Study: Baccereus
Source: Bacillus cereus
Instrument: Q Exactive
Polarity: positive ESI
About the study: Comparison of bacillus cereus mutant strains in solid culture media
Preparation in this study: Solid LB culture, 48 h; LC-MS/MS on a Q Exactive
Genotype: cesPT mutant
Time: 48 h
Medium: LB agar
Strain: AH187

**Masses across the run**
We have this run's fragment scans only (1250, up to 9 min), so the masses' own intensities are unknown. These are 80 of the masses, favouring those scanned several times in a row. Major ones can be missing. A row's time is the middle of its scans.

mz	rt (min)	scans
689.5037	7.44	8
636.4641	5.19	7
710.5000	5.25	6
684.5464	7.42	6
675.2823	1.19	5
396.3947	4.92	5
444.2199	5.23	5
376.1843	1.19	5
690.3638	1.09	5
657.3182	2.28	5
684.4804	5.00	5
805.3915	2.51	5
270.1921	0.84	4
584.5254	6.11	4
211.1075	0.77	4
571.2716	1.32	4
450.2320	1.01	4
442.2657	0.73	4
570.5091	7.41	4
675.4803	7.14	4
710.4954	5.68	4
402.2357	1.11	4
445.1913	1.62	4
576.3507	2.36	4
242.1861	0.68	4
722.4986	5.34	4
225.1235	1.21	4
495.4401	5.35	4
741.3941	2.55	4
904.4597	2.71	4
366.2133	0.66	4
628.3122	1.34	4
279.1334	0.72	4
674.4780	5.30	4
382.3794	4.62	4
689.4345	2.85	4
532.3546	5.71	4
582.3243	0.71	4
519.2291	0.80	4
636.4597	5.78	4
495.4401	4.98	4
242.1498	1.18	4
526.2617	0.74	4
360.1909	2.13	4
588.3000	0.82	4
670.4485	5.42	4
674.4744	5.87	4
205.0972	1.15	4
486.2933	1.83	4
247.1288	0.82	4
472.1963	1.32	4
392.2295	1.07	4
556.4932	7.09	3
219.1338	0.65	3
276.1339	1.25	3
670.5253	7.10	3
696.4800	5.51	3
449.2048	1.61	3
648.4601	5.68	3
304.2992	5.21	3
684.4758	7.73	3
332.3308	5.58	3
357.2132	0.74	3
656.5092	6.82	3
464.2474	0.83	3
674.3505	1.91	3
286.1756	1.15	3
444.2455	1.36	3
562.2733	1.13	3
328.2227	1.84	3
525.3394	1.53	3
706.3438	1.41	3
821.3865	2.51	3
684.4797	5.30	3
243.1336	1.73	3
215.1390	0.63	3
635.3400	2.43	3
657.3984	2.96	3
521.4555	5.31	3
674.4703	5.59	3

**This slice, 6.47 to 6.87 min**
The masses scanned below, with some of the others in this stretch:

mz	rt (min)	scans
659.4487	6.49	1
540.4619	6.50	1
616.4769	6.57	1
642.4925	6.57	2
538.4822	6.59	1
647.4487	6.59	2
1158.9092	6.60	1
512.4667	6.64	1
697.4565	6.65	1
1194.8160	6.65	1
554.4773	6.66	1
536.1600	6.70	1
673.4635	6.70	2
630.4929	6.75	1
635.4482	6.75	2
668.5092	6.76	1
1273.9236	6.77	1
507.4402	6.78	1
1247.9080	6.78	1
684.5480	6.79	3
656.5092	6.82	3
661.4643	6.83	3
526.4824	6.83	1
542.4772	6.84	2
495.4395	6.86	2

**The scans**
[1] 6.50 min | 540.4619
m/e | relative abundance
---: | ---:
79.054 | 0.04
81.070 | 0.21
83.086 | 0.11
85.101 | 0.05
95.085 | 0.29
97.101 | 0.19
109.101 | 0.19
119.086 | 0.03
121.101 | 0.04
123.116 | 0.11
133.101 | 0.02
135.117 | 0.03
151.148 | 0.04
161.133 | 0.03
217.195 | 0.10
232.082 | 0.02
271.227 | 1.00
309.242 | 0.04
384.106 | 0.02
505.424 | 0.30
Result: DG 13:0_16:2, C32H58O5, [M+NH4]+; diacylglycerol by its class-specific fragments.
Annotated peaks: m/z 81.070 C6H9+ | m/z 83.086 C6H11+ | m/z 85.101 C6H13+ | m/z 95.085 C7H11+ | m/z 97.101 C7H13+ | m/z 109.101 C8H13+ | m/z 123.116 C9H15+ | m/z 151.148 C11H19+ | m/z 217.195 C16H25+ | m/z 271.227 C16H31O3+ | m/z 505.424 C32H57O4+

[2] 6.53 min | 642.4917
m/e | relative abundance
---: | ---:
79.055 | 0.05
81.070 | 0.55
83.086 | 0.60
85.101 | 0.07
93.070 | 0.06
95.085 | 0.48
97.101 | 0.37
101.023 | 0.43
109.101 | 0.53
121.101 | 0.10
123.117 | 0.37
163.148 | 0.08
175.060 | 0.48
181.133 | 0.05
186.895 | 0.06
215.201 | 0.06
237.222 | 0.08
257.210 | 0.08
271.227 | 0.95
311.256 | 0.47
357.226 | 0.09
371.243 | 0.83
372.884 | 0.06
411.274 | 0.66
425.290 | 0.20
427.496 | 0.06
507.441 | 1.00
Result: Likely formula C36H64O8 ([M+NH4]+, ion C36H68NO8+). Likely class: Glycerolipids.
Annotated peaks: m/z 79.055 C6H7+ | m/z 81.070 C6H9+ | m/z 83.086 C6H11+ | m/z 85.101 C6H13+ | m/z 93.070 C7H9+ | m/z 95.085 C7H11+ | m/z 97.101 C7H13+ | m/z 101.023 C4H5O3+ | m/z 109.101 C8H13+ | m/z 121.101 C9H13+ | m/z 123.117 C9H15+ | m/z 163.148 C12H19+ | m/z 175.060 C7H11O5+ | m/z 215.201 C13H27O2+ | m/z 237.222 C16H29O+ | m/z 257.210 C15H29O3+ | m/z 271.227 C16H31O3+ | m/z 357.226 C19H33O6+ | m/z 371.243 C20H35O6+ | m/z 411.274 C23H39O6+ | m/z 425.290 C24H41O6+ | m/z 507.441 C32H59O4+

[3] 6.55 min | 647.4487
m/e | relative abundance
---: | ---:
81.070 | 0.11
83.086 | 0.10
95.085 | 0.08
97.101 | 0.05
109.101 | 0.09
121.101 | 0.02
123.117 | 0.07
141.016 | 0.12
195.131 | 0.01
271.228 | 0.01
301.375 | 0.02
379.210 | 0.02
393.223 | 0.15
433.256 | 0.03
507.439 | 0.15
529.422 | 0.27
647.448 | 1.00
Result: Comes out with scan 2, and together they fit one molecule, C36H64O8, as [M+NH4]+ there and [M+Na]+ here. So this ion is probably C36H64NaO8+.
Annotated peaks: m/z 81.070 C6H9+ | m/z 83.086 C6H11+ | m/z 95.085 C7H11+ | m/z 97.101 C7H13+ | m/z 109.101 C8H13+ | m/z 121.101 C9H13+ | m/z 123.117 C9H15+ | m/z 141.016 C4H6NaO4+ | m/z 379.210 C21H31O6+ | m/z 393.223 C20H34NaO6+ | m/z 433.256 C23H38NaO6+ | m/z 647.448 C36H64NaO8+ precursor

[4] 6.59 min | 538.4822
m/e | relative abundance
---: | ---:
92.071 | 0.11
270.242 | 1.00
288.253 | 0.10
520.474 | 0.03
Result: Ion formula C33H64NO4+; adduct and structure open.
Annotated peaks: m/z 92.071 C3H10NO2+ | m/z 270.242 C16H32NO2+ | m/z 288.253 C16H34NO3+

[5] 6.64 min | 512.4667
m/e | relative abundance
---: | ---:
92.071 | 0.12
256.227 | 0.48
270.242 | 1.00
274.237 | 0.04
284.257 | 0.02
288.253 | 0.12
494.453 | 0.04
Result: Ion formula probably C31H62NO4+.
Annotated peaks: m/z 92.071 C3H10NO2+ | m/z 256.227 C15H30NO2+ | m/z 270.242 C16H32NO2+ | m/z 274.237 C15H32NO3+ | m/z 288.253 C16H34NO3+

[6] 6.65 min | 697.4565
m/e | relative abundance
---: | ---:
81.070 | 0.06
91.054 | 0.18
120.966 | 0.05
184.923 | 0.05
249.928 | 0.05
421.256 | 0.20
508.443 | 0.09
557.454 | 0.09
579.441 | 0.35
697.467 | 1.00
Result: By mass alone: 91.054 C7H7+, 81.070 C6H9+. Commonly read as 91.054 (benzyl or tropylium), though other structures fit.

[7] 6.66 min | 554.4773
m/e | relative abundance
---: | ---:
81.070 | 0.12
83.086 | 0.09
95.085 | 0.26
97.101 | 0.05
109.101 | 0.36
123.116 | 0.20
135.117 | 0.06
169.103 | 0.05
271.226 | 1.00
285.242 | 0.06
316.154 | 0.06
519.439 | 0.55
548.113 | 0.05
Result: Ion formula C33H64NO5+; adduct and structure open. Likely class: Glycerolipids.
Annotated peaks: m/z 81.070 C6H9+ | m/z 83.086 C6H11+ | m/z 95.085 C7H11+ | m/z 97.101 C7H13+ | m/z 109.101 C8H13+ | m/z 123.116 C9H15+ | m/z 135.117 C10H15+ | m/z 271.226 C16H31O3+ | m/z 285.242 C17H33O3+ | m/z 519.439 C33H59O4+

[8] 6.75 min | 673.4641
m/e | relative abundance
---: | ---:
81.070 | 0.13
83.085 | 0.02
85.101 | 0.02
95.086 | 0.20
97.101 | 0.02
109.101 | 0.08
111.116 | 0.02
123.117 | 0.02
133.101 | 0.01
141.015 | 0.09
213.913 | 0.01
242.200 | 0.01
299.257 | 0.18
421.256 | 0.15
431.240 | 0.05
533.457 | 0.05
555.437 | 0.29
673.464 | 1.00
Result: Likely formula C38H66O8 ([M+Na]+, ion C38H66NaO8+).
Annotated peaks: m/z 81.070 C6H9+ | m/z 83.085 C6H11+ | m/z 85.101 C6H13+ | m/z 95.086 C7H11+ | m/z 97.101 C7H13+ | m/z 109.101 C8H13+ | m/z 111.116 C8H15+ | m/z 123.117 C9H15+ | m/z 133.101 C10H13+ | m/z 141.015 C4H6NaO4+ | m/z 299.257 C18H35O3+ | m/z 421.256 C22H38NaO6+ | m/z 431.240 C23H36NaO6+ | m/z 533.457 C34H61O4+ | m/z 555.437 C34H60NaO4+ | m/z 673.464 C38H66NaO8+ precursor

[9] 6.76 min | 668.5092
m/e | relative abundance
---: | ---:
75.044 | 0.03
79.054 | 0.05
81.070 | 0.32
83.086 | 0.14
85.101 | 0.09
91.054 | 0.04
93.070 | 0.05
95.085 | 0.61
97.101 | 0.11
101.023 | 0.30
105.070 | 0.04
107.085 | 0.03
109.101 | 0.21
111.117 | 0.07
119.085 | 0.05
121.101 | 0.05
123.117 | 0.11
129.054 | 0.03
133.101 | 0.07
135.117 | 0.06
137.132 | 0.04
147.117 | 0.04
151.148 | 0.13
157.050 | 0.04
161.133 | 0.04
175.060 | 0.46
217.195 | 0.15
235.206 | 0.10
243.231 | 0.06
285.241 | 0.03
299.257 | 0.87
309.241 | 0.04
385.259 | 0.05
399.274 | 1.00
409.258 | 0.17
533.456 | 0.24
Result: Appears at about the same time as scan 8, and together they fit one molecule, C38H66O8, as [M+Na]+ there and [M+NH4]+ here. That would make the ion C38H70NO8+.
Annotated peaks: m/z 79.054 C6H7+ | m/z 81.070 C6H9+ | m/z 83.086 C6H11+ | m/z 85.101 C6H13+ | m/z 93.070 C7H9+ | m/z 95.085 C7H11+ | m/z 97.101 C7H13+ | m/z 101.023 C4H5O3+ | m/z 109.101 C8H13+ | m/z 111.117 C8H15+ | m/z 119.085 C9H11+ | m/z 121.101 C9H13+ | m/z 123.117 C9H15+ | m/z 133.101 C10H13+ | m/z 135.117 C10H15+ | m/z 137.132 C10H17+ | m/z 147.117 C11H15+ | m/z 151.148 C11H19+ | m/z 161.133 C12H17+ | m/z 175.060 C7H11O5+ | m/z 217.195 C16H25+ | m/z 235.206 C16H27O+ | m/z 243.231 C15H31O2+ | m/z 299.257 C18H35O3+ | m/z 385.259 C21H37O6+ | m/z 399.274 C22H39O6+ | m/z 409.258 C23H37O6+ | m/z 533.456 C34H61O4+

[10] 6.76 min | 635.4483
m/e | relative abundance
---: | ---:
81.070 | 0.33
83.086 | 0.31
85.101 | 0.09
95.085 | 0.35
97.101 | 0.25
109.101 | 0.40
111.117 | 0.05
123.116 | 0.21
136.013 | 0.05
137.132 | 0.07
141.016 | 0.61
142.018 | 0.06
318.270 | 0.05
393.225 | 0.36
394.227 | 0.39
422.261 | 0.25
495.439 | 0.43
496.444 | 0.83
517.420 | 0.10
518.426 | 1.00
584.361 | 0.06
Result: Ion formula probably C35H64NaO8+.
Annotated peaks: m/z 81.070 C6H9+ | m/z 83.086 C6H11+ | m/z 85.101 C6H13+ | m/z 95.085 C7H11+ | m/z 97.101 C7H13+ | m/z 109.101 C8H13+ | m/z 111.117 C8H15+ | m/z 123.116 C9H15+ | m/z 137.132 C10H17+ | m/z 141.016 C4H6NaO4+ | m/z 393.225 C20H34NaO6+ | m/z 517.420 C31H58NaO4+

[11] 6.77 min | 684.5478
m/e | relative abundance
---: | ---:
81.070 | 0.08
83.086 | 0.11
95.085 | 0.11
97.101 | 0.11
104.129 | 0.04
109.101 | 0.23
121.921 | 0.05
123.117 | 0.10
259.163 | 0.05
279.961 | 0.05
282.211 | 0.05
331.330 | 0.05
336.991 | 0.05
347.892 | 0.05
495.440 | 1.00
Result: By mass alone: 123.117 C9H15+, 109.101 C8H13+, 97.101 C7H13+, 95.085 C7H11+, 83.086 C6H11+, 81.070 C6H9+.

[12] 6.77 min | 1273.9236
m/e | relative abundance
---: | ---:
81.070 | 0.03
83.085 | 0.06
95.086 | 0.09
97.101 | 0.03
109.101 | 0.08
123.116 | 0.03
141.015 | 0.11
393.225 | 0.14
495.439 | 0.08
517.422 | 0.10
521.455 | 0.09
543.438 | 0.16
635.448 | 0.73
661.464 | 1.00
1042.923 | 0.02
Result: By mass alone: 109.101 C8H13+, 95.086 C7H11+, 83.085 C6H11+.

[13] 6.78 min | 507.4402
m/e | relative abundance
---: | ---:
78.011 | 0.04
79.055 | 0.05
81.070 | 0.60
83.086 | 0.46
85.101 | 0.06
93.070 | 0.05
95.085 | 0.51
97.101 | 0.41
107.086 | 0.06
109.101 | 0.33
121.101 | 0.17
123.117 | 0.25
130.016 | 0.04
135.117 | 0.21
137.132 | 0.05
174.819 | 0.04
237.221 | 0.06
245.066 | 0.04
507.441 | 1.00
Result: Ion formula C32H59O4+; adduct and structure open. Likely class: Glycerolipids.
Annotated peaks: m/z 79.055 C6H7+ | m/z 81.070 C6H9+ | m/z 83.086 C6H11+ | m/z 85.101 C6H13+ | m/z 93.070 C7H9+ | m/z 95.085 C7H11+ | m/z 97.101 C7H13+ | m/z 107.086 C8H11+ | m/z 109.101 C8H13+ | m/z 121.101 C9H13+ | m/z 123.117 C9H15+ | m/z 135.117 C10H15+ | m/z 137.132 C10H17+ | m/z 237.221 C16H29O+ | m/z 507.441 C32H59O4+ precursor

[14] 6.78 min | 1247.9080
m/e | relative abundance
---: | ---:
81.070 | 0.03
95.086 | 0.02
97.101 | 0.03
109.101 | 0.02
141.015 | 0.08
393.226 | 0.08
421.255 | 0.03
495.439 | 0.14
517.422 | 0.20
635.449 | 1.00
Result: Ion formula C70H128NaO16+; adduct and structure open. This ion alone may not settle the call. Much of the strong signal is not assigned to this ion.

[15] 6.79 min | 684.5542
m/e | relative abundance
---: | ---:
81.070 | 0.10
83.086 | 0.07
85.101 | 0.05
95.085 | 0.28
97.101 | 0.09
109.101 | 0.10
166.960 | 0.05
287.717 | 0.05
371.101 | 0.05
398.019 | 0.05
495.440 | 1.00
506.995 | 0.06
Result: Tentative formulas, best first: C43H74NO5+ 0.57. The first would be C43H70O5 as [M+NH4]+. If C43H74NO5+: assigned product ions: 495.440 C31H59O4+, 109.101 C8H13+, 97.101 C7H13+, 95.085 C7H11+, 85.101 C6H13+, 83.086 C6H11+, 81.070 C6H9+.

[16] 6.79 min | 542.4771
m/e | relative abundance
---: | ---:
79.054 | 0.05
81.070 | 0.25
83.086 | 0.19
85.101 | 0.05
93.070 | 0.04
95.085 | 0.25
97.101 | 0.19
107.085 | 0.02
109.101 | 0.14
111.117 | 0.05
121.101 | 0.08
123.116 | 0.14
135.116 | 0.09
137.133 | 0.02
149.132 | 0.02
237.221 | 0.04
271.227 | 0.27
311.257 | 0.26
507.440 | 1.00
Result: Lipid: DG 13:0_16:1 (C32H60O5, [M+NH4]+).
Annotated peaks: m/z 79.054 C6H7+ | m/z 81.070 C6H9+ | m/z 83.086 C6H11+ | m/z 85.101 C6H13+ | m/z 93.070 C7H9+ | m/z 95.085 C7H11+ | m/z 97.101 C7H13+ | m/z 109.101 C8H13+ | m/z 111.117 C8H15+ | m/z 121.101 C9H13+ | m/z 123.116 C9H15+ | m/z 135.116 C10H15+ | m/z 237.221 C16H29O+ | m/z 271.227 C16H31O3+ | m/z 311.257 C19H35O3+ | m/z 507.440 C32H59O4+

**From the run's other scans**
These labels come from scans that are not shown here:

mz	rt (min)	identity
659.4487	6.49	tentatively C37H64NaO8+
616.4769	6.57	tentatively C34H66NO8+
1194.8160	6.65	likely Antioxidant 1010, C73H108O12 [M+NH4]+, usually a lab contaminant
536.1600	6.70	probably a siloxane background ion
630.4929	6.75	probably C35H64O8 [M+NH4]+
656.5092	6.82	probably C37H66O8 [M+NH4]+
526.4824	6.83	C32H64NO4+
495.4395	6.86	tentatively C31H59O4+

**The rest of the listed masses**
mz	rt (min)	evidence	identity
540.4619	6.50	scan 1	DG 13:0_16:2, C32H58O5 [M+NH4]+
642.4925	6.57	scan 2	probably C36H64O8 [M+NH4]+
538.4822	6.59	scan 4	C33H64NO4+
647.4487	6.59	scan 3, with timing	probably [M+Na]+ of the molecule that gives 642.4925 (C36H64O8)
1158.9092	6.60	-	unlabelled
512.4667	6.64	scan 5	tentatively C31H62NO4+
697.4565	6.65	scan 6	unlabelled
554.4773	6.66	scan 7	C33H64NO5+
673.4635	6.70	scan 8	probably C38H66O8 [M+Na]+
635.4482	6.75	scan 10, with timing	probably [M+Na]+ of the molecule that gives 630.4929 (C35H64O8)
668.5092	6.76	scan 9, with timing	probably [M+NH4]+ of the molecule that gives 673.4635 (C38H66O8)
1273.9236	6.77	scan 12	unlabelled
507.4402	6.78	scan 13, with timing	probably [M+H-H2O]+ of the molecule that gives 542.4772 (DG 13:0_16:1)
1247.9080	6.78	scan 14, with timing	probably [2M+Na]+ of the molecule that gives 630.4929 (C35H64O8)
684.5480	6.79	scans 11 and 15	unlabelled
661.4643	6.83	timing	probably [M+Na]+ of the molecule that gives 656.5092 (C37H66O8)
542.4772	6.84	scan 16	DG 13:0_16:1, C32H60O5 [M+NH4]+

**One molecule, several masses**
- At 6.57 min, 2 masses probably come from one molecule, C36H64O8: 642.4925 [M+NH4]+ and 647.4487 [M+Na]+.
- At 6.70 min, 2 masses probably come from one molecule, C38H66O8: 673.4635 [M+Na]+ and 668.5092 [M+NH4]+.
- At 6.75 min, 3 masses probably come from one molecule, C35H64O8: 630.4929 [M+NH4]+, 635.4482 [M+Na]+ and 1247.9080 [2M+Na]+.
- At 6.82 min, 2 masses probably come from one molecule, C37H66O8: 656.5092 [M+NH4]+ and 661.4643 [M+Na]+.
- At 6.84 min, 2 masses probably come from one molecule, DG 13:0_16:1 (C32H60O5): 542.4772 [M+NH4]+ and 507.4402 [M+H-H2O]+.